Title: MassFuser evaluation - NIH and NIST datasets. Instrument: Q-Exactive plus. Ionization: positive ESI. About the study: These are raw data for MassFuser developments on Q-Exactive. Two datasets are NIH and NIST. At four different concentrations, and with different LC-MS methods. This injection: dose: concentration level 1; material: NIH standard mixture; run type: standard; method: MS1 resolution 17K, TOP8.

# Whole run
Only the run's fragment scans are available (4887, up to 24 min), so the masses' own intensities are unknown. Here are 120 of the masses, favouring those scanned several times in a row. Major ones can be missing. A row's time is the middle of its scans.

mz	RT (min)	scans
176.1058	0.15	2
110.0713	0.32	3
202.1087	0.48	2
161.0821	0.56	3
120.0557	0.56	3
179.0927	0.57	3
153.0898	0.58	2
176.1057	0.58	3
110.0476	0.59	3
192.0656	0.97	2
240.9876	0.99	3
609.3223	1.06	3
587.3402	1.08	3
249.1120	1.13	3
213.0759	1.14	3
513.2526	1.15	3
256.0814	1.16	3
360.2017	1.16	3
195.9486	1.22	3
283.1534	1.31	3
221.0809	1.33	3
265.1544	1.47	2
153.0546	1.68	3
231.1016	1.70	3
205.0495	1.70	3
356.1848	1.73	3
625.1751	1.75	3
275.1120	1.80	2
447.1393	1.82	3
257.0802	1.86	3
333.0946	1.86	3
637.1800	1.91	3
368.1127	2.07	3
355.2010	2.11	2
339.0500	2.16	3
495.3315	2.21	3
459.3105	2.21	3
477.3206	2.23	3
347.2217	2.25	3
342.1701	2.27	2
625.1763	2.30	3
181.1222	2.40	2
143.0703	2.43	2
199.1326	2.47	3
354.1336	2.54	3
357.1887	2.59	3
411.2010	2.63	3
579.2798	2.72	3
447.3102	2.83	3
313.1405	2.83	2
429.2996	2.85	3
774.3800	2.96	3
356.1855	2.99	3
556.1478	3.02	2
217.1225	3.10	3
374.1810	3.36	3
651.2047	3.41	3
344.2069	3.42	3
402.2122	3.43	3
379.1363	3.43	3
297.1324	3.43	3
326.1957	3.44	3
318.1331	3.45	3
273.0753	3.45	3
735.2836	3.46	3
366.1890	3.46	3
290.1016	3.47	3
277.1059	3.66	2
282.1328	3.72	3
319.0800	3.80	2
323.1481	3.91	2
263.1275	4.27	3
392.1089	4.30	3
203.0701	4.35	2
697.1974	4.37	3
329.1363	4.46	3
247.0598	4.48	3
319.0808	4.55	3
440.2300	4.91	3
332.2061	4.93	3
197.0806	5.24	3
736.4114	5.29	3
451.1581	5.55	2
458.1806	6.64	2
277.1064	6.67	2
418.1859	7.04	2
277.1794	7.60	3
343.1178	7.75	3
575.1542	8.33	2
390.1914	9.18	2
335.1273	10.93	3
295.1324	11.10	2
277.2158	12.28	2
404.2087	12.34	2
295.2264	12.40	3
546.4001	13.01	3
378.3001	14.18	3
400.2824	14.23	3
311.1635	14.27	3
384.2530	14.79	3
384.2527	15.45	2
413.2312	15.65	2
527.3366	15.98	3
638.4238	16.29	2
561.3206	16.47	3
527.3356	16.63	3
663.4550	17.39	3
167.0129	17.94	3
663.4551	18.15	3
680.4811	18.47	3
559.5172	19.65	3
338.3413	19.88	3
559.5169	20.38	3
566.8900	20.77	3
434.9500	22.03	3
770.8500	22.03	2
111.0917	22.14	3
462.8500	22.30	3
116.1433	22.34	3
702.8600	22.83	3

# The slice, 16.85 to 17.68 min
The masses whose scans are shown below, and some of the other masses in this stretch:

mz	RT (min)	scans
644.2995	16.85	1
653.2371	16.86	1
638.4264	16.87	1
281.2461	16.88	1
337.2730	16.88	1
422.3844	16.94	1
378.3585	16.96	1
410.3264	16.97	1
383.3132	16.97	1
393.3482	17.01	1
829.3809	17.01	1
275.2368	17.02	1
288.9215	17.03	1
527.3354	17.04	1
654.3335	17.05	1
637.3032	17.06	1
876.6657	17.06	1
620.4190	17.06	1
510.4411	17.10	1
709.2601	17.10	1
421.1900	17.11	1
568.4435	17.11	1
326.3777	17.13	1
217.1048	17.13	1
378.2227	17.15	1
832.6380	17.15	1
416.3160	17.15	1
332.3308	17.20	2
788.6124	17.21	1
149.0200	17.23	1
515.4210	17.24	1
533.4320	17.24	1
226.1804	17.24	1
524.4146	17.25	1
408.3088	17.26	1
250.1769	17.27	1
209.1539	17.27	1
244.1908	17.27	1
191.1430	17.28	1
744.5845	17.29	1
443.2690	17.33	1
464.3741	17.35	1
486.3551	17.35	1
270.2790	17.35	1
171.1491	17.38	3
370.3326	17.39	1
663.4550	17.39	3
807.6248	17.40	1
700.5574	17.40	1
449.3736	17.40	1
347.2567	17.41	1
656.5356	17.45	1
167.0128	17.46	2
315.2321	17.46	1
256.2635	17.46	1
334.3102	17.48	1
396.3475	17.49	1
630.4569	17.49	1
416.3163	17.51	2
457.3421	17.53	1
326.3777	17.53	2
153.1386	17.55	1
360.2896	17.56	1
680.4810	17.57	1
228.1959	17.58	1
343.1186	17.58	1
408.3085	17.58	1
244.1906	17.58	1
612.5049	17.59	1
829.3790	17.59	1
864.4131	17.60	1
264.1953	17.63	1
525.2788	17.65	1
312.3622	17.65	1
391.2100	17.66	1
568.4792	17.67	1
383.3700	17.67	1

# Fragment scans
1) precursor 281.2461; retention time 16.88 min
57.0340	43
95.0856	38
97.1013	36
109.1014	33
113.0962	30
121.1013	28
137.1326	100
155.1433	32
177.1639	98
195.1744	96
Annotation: Ion formula C18H33O2+; adduct and structure open. (p = 1.00).
Peak formulas, by exact mass: 57.0340: C3H5O+; 95.0856: C7H11+; 97.1013: C7H13+; 109.1014: C8H13+; 113.0962: C7H13O+; 121.1013: C9H13+; 137.1326: C10H17+; 155.1433: C10H19O+; 177.1639: C13H21+; 195.1744: C13H23O+ (loss of C5H10O)

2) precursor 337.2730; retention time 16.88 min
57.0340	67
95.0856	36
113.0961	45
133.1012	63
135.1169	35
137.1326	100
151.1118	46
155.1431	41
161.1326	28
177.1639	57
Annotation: Ion formula C21H37O3+; adduct and structure open. (p = 0.98).
Peak formulas, by exact mass: 57.0340: C3H5O+; 95.0856: C7H11+; 113.0961: C7H13O+; 133.1012: C10H13+; 135.1169: C10H15+; 137.1326: C10H17+; 151.1118: C10H15O+; 155.1431: C10H19O+; 161.1326: C12H17+; 177.1639: C13H21+

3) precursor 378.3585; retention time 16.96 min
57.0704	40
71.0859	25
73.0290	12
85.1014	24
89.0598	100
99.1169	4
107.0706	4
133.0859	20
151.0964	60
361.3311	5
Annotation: [M+NH4]+ of C21H44O4; probably 2-[2-(2-pentadecoxyethoxy)ethoxy]ethanol, CCCCCCCCCCCCCCCOCCOCCOCCO or a near isomer. (p = 0.70). Likely class: Organooxygen compounds.
Peak formulas, by exact mass: 57.0704: C4H9+; 71.0859: C5H11+; 73.0290: C3H5O2+; 85.1014: C6H13+; 151.0964: C6H15O4+; 361.3311: C21H45O4+ (loss of NH3)

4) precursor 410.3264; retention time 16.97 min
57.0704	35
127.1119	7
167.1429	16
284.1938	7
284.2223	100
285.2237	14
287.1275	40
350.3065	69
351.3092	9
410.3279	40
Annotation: Ion formula probably C24H44NO4+. (p = 0.84).
Peak formulas, by exact mass: 57.0704: C4H9+; 127.1119: C8H15O+; 167.1429: C11H19O+; 284.2223: C16H30NO3+; 350.3065: C22H40NO2+ (loss of C2H4O2); 410.3279: C24H44NO4+ precursor

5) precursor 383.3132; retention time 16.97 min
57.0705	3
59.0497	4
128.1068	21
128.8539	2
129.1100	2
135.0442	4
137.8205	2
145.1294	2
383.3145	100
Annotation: Appears at about the same time as scan 3, and together they fit one molecule, C21H44O4, as [M+NH4]+ there and [M+Na]+ here. That would make the ion C21H44NaO4+.

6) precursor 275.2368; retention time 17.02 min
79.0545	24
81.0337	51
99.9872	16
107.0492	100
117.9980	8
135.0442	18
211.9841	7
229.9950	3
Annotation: Ion formula probably C19H31O+. (p = 0.84).
Peak formulas, by exact mass: 79.0545: C6H7+; 81.0337: C5H5O+; 107.0492: C7H7O+

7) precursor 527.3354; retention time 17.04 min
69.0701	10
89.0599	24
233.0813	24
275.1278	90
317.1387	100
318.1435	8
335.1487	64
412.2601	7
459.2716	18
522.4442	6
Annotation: Likely formula C32H46O6 ([M+H]+, ion C32H47O6+). (p = 0.93).
Peak formulas, by exact mass: 69.0701: C5H9+; 233.0813: C13H13O4+; 275.1278: C16H19O4+; 317.1387: C18H21O5+; 335.1487: C18H23O6+; 459.2716: C27H39O6+ (loss of C5H8)
Chance of each structure for C32H46O6 [M+H]+: C=C(C)C(CC=C(C)C)CC1(CC=C(C)C)C(=O)C2=C(OC(C)C(C)C2=O)C(C(CCC)CC(=O)O)=C1O (48%); C=C(C)C1C(CC2(CC=C(C)C)C(=O)C(C(CCC)CC(=O)O)=C3OC(C)(C)CC(=O)C3=C2O)CC1(C)C (16%); C=C(C)CCC(CC1(CC=C(C)C)C(=O)C(C(CCC)CC(=O)O)=C(O)C2=C1OC(C)C(C)C2=O)C(=C)C (12%); C=C(C)C1CC(CC2(CC=C(C)C)C(=O)C3=C(OC(C)C(C)C3=O)C(C(CCC)CC(=O)O)=C2O)C1(C)C (5%); not listed (19%)

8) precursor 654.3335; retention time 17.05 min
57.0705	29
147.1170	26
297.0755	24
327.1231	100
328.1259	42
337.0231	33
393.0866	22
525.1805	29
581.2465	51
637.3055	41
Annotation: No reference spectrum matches. No confident formula. Precursor loses NH3 to 637.3055. Small ions: 147.1170 C11H15+, 57.0705 C4H9+.

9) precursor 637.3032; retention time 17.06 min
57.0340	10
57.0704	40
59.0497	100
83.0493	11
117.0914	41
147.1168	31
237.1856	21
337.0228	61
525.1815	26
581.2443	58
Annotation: Ion formula probably C23H46N6NaO13+. (p = 0.89). Likely class: Organooxygen compounds.
Peak formulas, by exact mass: 57.0340: C3H5O+; 57.0704: C4H9+; 59.0497: C3H7O+; 83.0493: C5H7O+; 117.0914: C6H13O2+; 147.1168: C11H15+; 237.1856: C15H25O2+

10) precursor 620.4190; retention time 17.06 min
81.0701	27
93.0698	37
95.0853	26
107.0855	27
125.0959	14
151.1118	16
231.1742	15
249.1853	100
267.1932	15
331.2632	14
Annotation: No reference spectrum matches. No confident formula. Small ions: 151.1118 C10H15O+, 107.0855 C8H11+, 95.0853 C7H11+, 93.0698 C7H9+, 81.0701 C6H9+.

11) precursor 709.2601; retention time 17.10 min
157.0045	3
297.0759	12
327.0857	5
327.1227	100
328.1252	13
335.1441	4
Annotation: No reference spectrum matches. Candidate ion formulas, none certain: C34H46O14P+ 0.21.

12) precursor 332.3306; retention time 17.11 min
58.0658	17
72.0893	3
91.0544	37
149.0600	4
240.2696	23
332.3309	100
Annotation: [M]+ of C23H42N: Benzyl-dimethyl-tetradecylammonium, CCCCCCCCCCCCCC[N+](C)(C)Cc1ccccc1, or an isomer much like it. (p = 0.96). Likely class: Benzene and substituted derivatives.
Peak formulas, by exact mass: 58.0658: C3H8N+; 91.0544: C7H7+; 240.2696: C16H34N+ (loss of C7H8); 332.3309: C23H42N+ precursor

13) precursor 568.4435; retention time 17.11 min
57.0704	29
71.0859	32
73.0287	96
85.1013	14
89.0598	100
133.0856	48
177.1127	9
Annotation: Likely formula C29H58O9 ([M+NH4]+, ion C29H62NO9+). (p = 0.98). Likely class: Carboxylic acids and derivatives.
Peak formulas, by exact mass: 57.0704: C4H9+; 71.0859: C5H11+; 73.0287: C3H5O2+; 85.1013: C6H13+; 89.0598: C4H9O2+; 133.0856: C6H13O3+; 177.1127: C8H17O4+

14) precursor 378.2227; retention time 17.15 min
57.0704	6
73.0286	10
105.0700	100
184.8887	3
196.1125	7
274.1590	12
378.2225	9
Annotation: Likely formula C28H27N ([M+H]+, ion C28H28N+). (p = 0.93).
Peak formulas, by exact mass: 57.0704: C4H9+; 105.0700: C8H9+; 196.1125: C14H14N+; 274.1590: C20H20N+; 378.2225: C28H28N+ precursor
Chance of each structure for C28H27N [M+H]+: 4-(1-phenylethyl)-N-[4-(1-phenylethyl)phenyl]aniline, CC(c1ccccc1)c1ccc(Nc2ccc(C(C)c3ccccc3)cc2)cc1 (15%); 2-(1-phenylethyl)-N-[2-(1-phenylethyl)phenyl]aniline, CC(c1ccccc1)c1ccccc1Nc1ccccc1C(C)c1ccccc1 (5%); not listed (80%)

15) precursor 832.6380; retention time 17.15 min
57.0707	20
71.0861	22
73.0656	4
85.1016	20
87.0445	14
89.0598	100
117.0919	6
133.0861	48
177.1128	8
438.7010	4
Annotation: [M+NH4]+ of C42H86O14; a weak lead is CCCCCCCCCCCCCCCCOCCOCCOCCOCCOCCOCCOCCOCCOCCOCCOCCOCCOCCO or something close to it. (p = 0.55).
Peak formulas, by exact mass: 57.0707: C4H9+; 71.0861: C5H11+; 73.0656: C4H9O+; 85.1016: C6H13+; 87.0445: C4H7O2+; 89.0598: C4H9O2+; 117.0919: C6H13O2+; 133.0861: C6H13O3+; 177.1128: C8H17O4+

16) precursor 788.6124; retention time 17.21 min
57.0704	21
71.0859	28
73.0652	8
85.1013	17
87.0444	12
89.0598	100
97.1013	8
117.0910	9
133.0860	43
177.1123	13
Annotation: Likely formula C40H82O13 ([M+NH4]+, ion C40H86NO13+). (p = 0.99). Likely class: Organooxygen compounds.
Peak formulas, by exact mass: 57.0704: C4H9+; 71.0859: C5H11+; 73.0652: C4H9O+; 85.1013: C6H13+; 87.0444: C4H7O2+; 89.0598: C4H9O2+; 97.1013: C7H13+; 117.0910: C6H13O2+; 133.0860: C6H13O3+; 177.1123: C8H17O4+

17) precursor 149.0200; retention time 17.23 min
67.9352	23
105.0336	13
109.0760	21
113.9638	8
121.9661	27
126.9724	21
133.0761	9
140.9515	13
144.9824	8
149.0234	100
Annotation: Reads as inorganic or metal-containing ion. (p = 0.80)

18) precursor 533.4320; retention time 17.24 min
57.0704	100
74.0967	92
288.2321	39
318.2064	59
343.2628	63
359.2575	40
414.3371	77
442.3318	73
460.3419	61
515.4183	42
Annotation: Likely formula C32H56N2O4 ([M+H]+, ion C32H57N2O4+). (p = 0.83).
Peak formulas, by exact mass: 57.0704: C4H9+; 74.0967: C4H12N+; 288.2321: C19H30NO+; 318.2064: C19H28NO3+; 343.2628: C23H35O2+; 359.2575: C23H35O3+; 414.3371: C27H44NO2+; 460.3419: C28H46NO4+ (loss of C4H11N); 515.4183: C32H55N2O3+ (loss of H2O)

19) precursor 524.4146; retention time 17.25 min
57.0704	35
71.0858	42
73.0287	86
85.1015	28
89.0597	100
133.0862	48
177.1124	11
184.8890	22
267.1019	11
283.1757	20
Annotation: Likely formula C27H54O8 ([M+NH4]+, ion C27H58NO8+). (p = 0.95). Likely class: Carboxylic acids and derivatives.
Peak formulas, by exact mass: 57.0704: C4H9+; 71.0858: C5H11+; 73.0287: C3H5O2+; 85.1015: C6H13+; 283.1757: C12H27O7+
Chance of each structure for C27H54O8 [M+NH4]+: CCCCCCCCCCCCCCOCCOCCOCCOCCOCCOCCOC=O (in silico) (14%); not listed (86%)

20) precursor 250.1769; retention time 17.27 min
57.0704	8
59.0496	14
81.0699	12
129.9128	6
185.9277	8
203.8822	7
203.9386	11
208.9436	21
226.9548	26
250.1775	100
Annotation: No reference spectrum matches. No confident formula. Small ions: 81.0699 C6H9+, 59.0496 C3H7O+, 57.0704 C4H9+.

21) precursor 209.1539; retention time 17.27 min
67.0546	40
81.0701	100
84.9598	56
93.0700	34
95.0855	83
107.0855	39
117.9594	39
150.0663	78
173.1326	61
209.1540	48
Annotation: Ion formula C13H21O2+; adduct and structure open. (p = 1.00).
Peak formulas, by exact mass: 67.0546: C5H7+; 81.0701: C6H9+; 93.0700: C7H9+; 95.0855: C7H11+; 107.0855: C8H11+; 173.1326: C13H17+ (loss of 2 H2O); 209.1540: C13H21O2+ precursor

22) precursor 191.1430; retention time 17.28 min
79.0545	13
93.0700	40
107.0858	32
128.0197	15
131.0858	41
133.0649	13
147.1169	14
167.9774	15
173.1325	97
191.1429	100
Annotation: Ion formula C13H19O+; adduct and structure open. (p = 1.00).
Peak formulas, by exact mass: 79.0545: C6H7+; 93.0700: C7H9+ (loss of C6H10O); 107.0858: C8H11+ (loss of C5H8O); 131.0858: C10H11+ (loss of C3H8O); 133.0649: C9H9O+ (loss of C4H10); 147.1169: C11H15+ (loss of C2H4O); 173.1325: C13H17+ (loss of H2O); 191.1429: C13H19O+ precursor

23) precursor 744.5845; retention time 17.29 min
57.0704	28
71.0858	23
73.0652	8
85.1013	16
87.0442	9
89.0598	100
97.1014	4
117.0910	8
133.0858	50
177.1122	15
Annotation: Likely formula C38H78O12 ([M+NH4]+, ion C38H82NO12+). (p = 0.97). Likely class: Organooxygen compounds.
Peak formulas, by exact mass: 57.0704: C4H9+; 71.0858: C5H11+; 73.0652: C4H9O+; 85.1013: C6H13+; 87.0442: C4H7O2+; 89.0598: C4H9O2+; 117.0910: C6H13O2+; 133.0858: C6H13O3+; 177.1122: C8H17O4+
Chance of each structure for C38H78O12 [M+NH4]+: CCCCCCCCCCCCCCCCOCCOCCOCCOCCOCCOCCOCCOCCOCCOCCOCCO (44%); not listed (56%)

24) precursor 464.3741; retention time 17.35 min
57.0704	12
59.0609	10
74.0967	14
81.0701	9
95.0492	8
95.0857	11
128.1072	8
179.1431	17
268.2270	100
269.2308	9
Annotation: Ion formula probably C28H50NO4+. (p = 0.56).
Peak formulas, by exact mass: 57.0704: C4H9+; 74.0967: C4H12N+; 81.0701: C6H9+; 95.0492: C6H7O+; 95.0857: C7H11+; 128.1072: C7H14NO+; 179.1431: C12H19O+; 268.2270: C16H30NO2+

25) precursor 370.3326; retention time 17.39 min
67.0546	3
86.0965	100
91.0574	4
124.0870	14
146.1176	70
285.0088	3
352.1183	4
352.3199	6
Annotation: Ion formula C22H44NO3+; adduct and structure open. (p = 0.99).
Peak formulas, by exact mass: 86.0965: C5H12N+; 146.1176: C7H16NO2+; 352.3199: C22H42NO2+ (loss of H2O)

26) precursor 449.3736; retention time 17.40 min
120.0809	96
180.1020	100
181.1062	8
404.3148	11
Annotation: Likely formula C27H45NO3 ([M+NH4]+, ion C27H49N2O3+). (p = 0.82). Likely class: Carboxylic acids and derivatives.
Peak formulas, by exact mass: 120.0809: C8H10N+; 180.1020: C10H14NO2+; 404.3148: C25H42NO3+ (loss of C2H7N)
Chance of each structure for C27H45NO3 [M+NH4]+: N-Stearoyl phenylalanine, CCCCCCCCCCCCCCCCCC(=O)NC(Cc1ccccc1)C(=O)O (22%); CCCCCCCCCCCCCCCCC(=O)NC(Cc1ccccc1)C(=O)OC (in silico) (4%); not listed (74%)

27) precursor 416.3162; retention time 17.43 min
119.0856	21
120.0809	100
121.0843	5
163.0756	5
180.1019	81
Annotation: Ion formula C26H42NO3+; adduct and structure open. (p = 1.00).
Peak formulas, by exact mass: 119.0856: C9H11+; 120.0809: C8H10N+; 163.0756: C10H11O2+; 180.1019: C10H14NO2+

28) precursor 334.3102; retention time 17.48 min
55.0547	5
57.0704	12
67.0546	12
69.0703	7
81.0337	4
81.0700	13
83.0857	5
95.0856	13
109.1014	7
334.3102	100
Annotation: Ion formula C22H40NO+; adduct and structure open. (p = 1.00). Likely class: Fatty Acyls.
Peak formulas, by exact mass: 55.0547: C4H7+; 57.0704: C4H9+; 67.0546: C5H7+; 69.0703: C5H9+; 81.0337: C5H5O+; 81.0700: C6H9+; 83.0857: C6H11+; 95.0856: C7H11+; 109.1014: C8H13+; 334.3102: C22H40NO+ precursor

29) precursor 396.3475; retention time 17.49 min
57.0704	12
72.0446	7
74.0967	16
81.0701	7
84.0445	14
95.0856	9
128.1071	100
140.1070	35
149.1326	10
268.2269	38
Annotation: Ion formula C24H46NO3+; adduct and structure open. (p = 0.99).
Peak formulas, by exact mass: 57.0704: C4H9+; 72.0446: C3H6NO+; 74.0967: C4H12N+; 81.0701: C6H9+; 84.0445: C4H6NO+; 95.0856: C7H11+; 128.1071: C7H14NO+; 140.1070: C8H14NO+; 149.1326: C11H17+; 268.2269: C16H30NO2+

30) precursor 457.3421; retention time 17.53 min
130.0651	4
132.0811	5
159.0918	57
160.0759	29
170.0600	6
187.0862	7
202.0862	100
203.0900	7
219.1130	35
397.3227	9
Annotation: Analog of C16:0 N-Acyl Tryptophan (CCCCCCCCCCCCCCCC(=O)NC(Cc1c[nH]c2ccccc12)C(=O)O); mass difference +14.0157, +CH2. Formula C28H44N2O3, [M+H]+. The formula is firmer than the structure.
Peak formulas, by exact mass: 130.0651: C9H8N+; 132.0811: C9H10N+; 159.0918: C10H11N2+; 160.0759: C10H10NO+; 170.0600: C11H8NO+; 187.0862: C11H11N2O+; 202.0862: C12H12NO2+; 219.1130: C12H15N2O2+

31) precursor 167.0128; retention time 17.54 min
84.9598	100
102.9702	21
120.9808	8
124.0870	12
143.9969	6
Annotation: Reads as inorganic or metal-containing ion. (p = 0.80)

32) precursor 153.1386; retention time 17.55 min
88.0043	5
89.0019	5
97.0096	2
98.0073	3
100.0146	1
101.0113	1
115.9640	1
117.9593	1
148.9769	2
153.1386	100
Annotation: Ion formula probably C9H17N2+. This ion alone may not settle the call.

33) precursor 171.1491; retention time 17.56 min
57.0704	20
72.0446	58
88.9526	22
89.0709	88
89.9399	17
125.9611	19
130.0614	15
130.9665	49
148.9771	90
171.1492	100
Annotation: Ion formula probably C9H19N2O+.

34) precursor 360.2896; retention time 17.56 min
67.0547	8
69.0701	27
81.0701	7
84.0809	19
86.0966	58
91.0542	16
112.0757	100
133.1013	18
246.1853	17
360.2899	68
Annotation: Ion formula C23H38NO2+; adduct and structure open. (p = 0.98).
Peak formulas, by exact mass: 67.0547: C5H7+; 69.0701: C5H9+; 81.0701: C6H9+; 84.0809: C5H10N+; 86.0966: C5H12N+; 91.0542: C7H7+; 112.0757: C6H10NO+; 133.1013: C10H13+; 246.1853: C16H24NO+; 360.2899: C23H38NO2+ precursor

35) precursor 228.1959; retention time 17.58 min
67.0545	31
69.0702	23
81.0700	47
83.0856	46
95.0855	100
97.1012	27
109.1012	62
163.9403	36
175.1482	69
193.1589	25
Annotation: Ion formula C13H26NO2+; adduct and structure open. (p = 1.00).
Peak formulas, by exact mass: 67.0545: C5H7+; 69.0702: C5H9+; 81.0700: C6H9+; 83.0856: C6H11+; 95.0855: C7H11+; 97.1012: C7H13+; 109.1012: C8H13+; 175.1482: C13H19+ (loss of 2 H2O + NH3); 193.1589: C13H21O+ (loss of H2O + NH3)

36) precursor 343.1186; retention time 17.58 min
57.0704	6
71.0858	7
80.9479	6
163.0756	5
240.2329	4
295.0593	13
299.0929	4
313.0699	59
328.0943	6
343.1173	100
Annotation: Likely formula C19H18O6 ([M+H]+, ion C19H19O6+). (p = 0.71).
Peak formulas, by exact mass: 57.0704: C4H9+; 71.0858: C5H11+; 163.0756: C10H11O2+; 295.0593: C17H11O5+; 299.0929: C17H15O5+ (loss of C2H4O); 313.0699: C17H13O6+ (loss of C2H6); 328.0943: C18H16O6+•; 343.1173: C19H19O6+ precursor

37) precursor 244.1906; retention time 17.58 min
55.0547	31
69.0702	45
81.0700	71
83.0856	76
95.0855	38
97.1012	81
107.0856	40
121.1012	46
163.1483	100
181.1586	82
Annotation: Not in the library, but it fragments like Brassylic acid (O=C(O)CCCCCCCCCCCC(=O)O) offset by -0.9840 = +HN -O. Ion C13H26NO3+, neutral C13H25NO3. Probably O replaced by NH (such as acid to amide); the site is not known. The link is tentative.
Peak formulas, by exact mass: 55.0547: C4H7+; 69.0702: C5H9+; 81.0700: C6H9+; 83.0856: C6H11+; 95.0855: C7H11+; 97.1012: C7H13+; 107.0856: C8H11+; 121.1012: C9H13+; 163.1483: C12H19+; 181.1586: C12H21O+ (loss of CH5NO2)

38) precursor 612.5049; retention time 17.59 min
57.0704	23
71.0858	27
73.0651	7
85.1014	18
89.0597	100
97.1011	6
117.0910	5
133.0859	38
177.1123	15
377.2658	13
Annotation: [M+NH4]+ of C32H66O9; a weak lead is CCCCCCCCCCCCOCCOCCOCCOCCOCCOCCOCCOCCOCCCC or something close to it. (p = 0.64). Likely class: Organooxygen compounds.
Peak formulas, by exact mass: 57.0704: C4H9+; 71.0858: C5H11+; 73.0651: C4H9O+; 85.1014: C6H13+; 97.1011: C7H13+; 117.0910: C6H13O2+

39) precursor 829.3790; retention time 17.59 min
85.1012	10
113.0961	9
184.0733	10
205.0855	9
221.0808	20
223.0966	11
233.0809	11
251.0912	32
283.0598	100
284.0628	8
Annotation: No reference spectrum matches. No confident formula. Small ions: 85.1012 C6H13+.

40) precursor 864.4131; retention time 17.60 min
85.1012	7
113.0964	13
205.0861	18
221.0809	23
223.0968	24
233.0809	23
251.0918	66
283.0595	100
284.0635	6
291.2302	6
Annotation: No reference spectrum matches. No confident formula. Small ions: 113.0964 C7H13O+, 85.1012 C6H13+.

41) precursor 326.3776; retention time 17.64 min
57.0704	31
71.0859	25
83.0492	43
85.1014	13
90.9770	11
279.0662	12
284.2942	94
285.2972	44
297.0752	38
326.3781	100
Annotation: Ion formula C22H48N+; adduct and structure open. Some main peaks are unassigned, so the spectrum may be mixed.

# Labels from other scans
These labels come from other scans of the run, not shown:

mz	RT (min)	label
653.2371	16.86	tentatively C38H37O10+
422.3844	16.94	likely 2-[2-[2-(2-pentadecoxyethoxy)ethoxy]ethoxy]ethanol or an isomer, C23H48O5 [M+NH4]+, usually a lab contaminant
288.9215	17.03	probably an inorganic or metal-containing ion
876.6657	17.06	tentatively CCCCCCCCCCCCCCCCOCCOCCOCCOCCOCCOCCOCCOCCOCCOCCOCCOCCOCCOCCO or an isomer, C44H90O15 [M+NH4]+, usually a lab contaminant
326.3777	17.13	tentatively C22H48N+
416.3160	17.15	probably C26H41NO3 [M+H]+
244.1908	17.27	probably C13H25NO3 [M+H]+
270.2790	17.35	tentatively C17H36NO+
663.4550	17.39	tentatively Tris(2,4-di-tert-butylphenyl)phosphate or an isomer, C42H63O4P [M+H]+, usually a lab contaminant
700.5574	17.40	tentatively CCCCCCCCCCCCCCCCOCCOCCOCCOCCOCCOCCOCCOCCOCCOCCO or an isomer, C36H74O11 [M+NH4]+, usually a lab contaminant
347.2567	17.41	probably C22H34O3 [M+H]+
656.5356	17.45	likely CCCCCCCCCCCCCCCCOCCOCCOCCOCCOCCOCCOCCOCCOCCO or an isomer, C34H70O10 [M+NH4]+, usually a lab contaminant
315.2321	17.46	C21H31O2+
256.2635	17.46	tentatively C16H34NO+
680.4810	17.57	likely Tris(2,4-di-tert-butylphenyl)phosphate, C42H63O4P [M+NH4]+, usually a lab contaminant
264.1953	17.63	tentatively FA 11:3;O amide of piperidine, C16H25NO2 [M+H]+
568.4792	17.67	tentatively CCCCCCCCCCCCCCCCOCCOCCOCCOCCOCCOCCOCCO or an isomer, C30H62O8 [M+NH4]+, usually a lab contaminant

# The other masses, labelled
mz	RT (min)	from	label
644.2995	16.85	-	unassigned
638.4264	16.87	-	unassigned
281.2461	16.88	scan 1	C18H33O2+
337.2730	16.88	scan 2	C21H37O3+
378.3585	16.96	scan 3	likely 2-[2-(2-pentadecoxyethoxy)ethoxy]ethanol or an isomer, C21H44O4 [M+NH4]+, usually a lab contaminant
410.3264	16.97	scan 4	tentatively C24H44NO4+
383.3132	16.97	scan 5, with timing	probably [M+Na]+ of the molecule that gives 378.3585 (likely 2-[2-(2-pentadecoxyethoxy)ethoxy]ethanol or an isomer), usually a lab contaminant
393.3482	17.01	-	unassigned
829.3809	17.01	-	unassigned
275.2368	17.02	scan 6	tentatively C19H31O+
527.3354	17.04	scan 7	probably C32H46O6 [M+H]+
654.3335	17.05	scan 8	unassigned
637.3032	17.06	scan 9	tentatively C23H46N6NaO13+
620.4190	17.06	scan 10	unassigned
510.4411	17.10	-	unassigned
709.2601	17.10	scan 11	unassigned
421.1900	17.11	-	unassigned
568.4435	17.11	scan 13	probably C29H58O9 [M+NH4]+
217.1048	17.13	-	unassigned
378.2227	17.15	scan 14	probably C28H27N [M+H]+
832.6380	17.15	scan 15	tentatively CCCCCCCCCCCCCCCCOCCOCCOCCOCCOCCOCCOCCOCCOCCOCCOCCOCCOCCO or an isomer, C42H86O14 [M+NH4]+, usually a lab contaminant
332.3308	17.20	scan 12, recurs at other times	Benzyl-dimethyl-tetradecylammonium or an isomer, C23H42N [M]+, usually a lab contaminant (perhaps background, or a peak's tail)
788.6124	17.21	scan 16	probably C40H82O13 [M+NH4]+
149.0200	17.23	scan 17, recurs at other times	probably an inorganic or metal-containing ion (perhaps background, or a peak's tail)
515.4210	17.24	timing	probably [M+H-H2O]+ of the molecule that gives 533.4320 (C32H56N2O4)
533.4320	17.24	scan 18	probably C32H56N2O4 [M+H]+
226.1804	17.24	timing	probably [M+H-H2O]+ of the molecule that gives 244.1908 (C13H25NO3)
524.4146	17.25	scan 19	probably C27H54O8 [M+NH4]+
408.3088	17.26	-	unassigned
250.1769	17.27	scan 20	unassigned
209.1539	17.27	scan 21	C13H21O2+
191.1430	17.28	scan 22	C13H19O+
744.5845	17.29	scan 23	probably C38H78O12 [M+NH4]+
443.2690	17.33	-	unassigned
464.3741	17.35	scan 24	tentatively C28H50NO4+
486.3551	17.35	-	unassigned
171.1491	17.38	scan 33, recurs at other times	tentatively C9H19N2O+ (perhaps background, or a peak's tail)
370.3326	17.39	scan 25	C22H44NO3+
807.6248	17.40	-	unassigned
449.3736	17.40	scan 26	probably C27H45NO3 [M+NH4]+
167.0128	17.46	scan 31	probably an inorganic or metal-containing ion
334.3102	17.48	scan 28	C22H40NO+
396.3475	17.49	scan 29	C24H46NO3+
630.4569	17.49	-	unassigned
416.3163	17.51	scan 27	C26H42NO3+
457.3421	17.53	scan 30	probably C28H44N2O3 [M+H]+
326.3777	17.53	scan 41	probably C22H48N+ (the spectrum may be mixed)
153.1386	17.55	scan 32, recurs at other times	tentatively C9H17N2+ (perhaps background, or a peak's tail)
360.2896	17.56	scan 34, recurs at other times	C23H38NO2+ (perhaps background, or a peak's tail)
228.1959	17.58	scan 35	C13H26NO2+
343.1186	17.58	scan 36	probably C19H18O6 [M+H]+
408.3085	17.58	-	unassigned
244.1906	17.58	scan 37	C13H26NO3+
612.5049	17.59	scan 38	tentatively CCCCCCCCCCCCOCCOCCOCCOCCOCCOCCOCCOCCOCCCC or an isomer, C32H66O9 [M+NH4]+, usually a lab contaminant
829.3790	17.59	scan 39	unassigned
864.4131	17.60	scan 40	unassigned
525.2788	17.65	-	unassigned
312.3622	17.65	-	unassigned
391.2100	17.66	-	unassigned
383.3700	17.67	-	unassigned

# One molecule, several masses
- At 16.96 min, 2 masses probably come from one molecule, likely 2-[2-(2-pentadecoxyethoxy)ethoxy]ethanol or an isomer (C21H44O4), usually a lab contaminant: 378.3585 [M+NH4]+ and 383.3132 [M+Na]+.
- At 17.24 min, 2 masses probably come from one molecule, C32H56N2O4: 533.4320 [M+H]+ and 515.4210 [M+H-H2O]+.
- At 17.27 min, 2 masses probably come from one molecule, C13H25NO3: 244.1908 [M+H]+ and 226.1804 [M+H-H2O]+.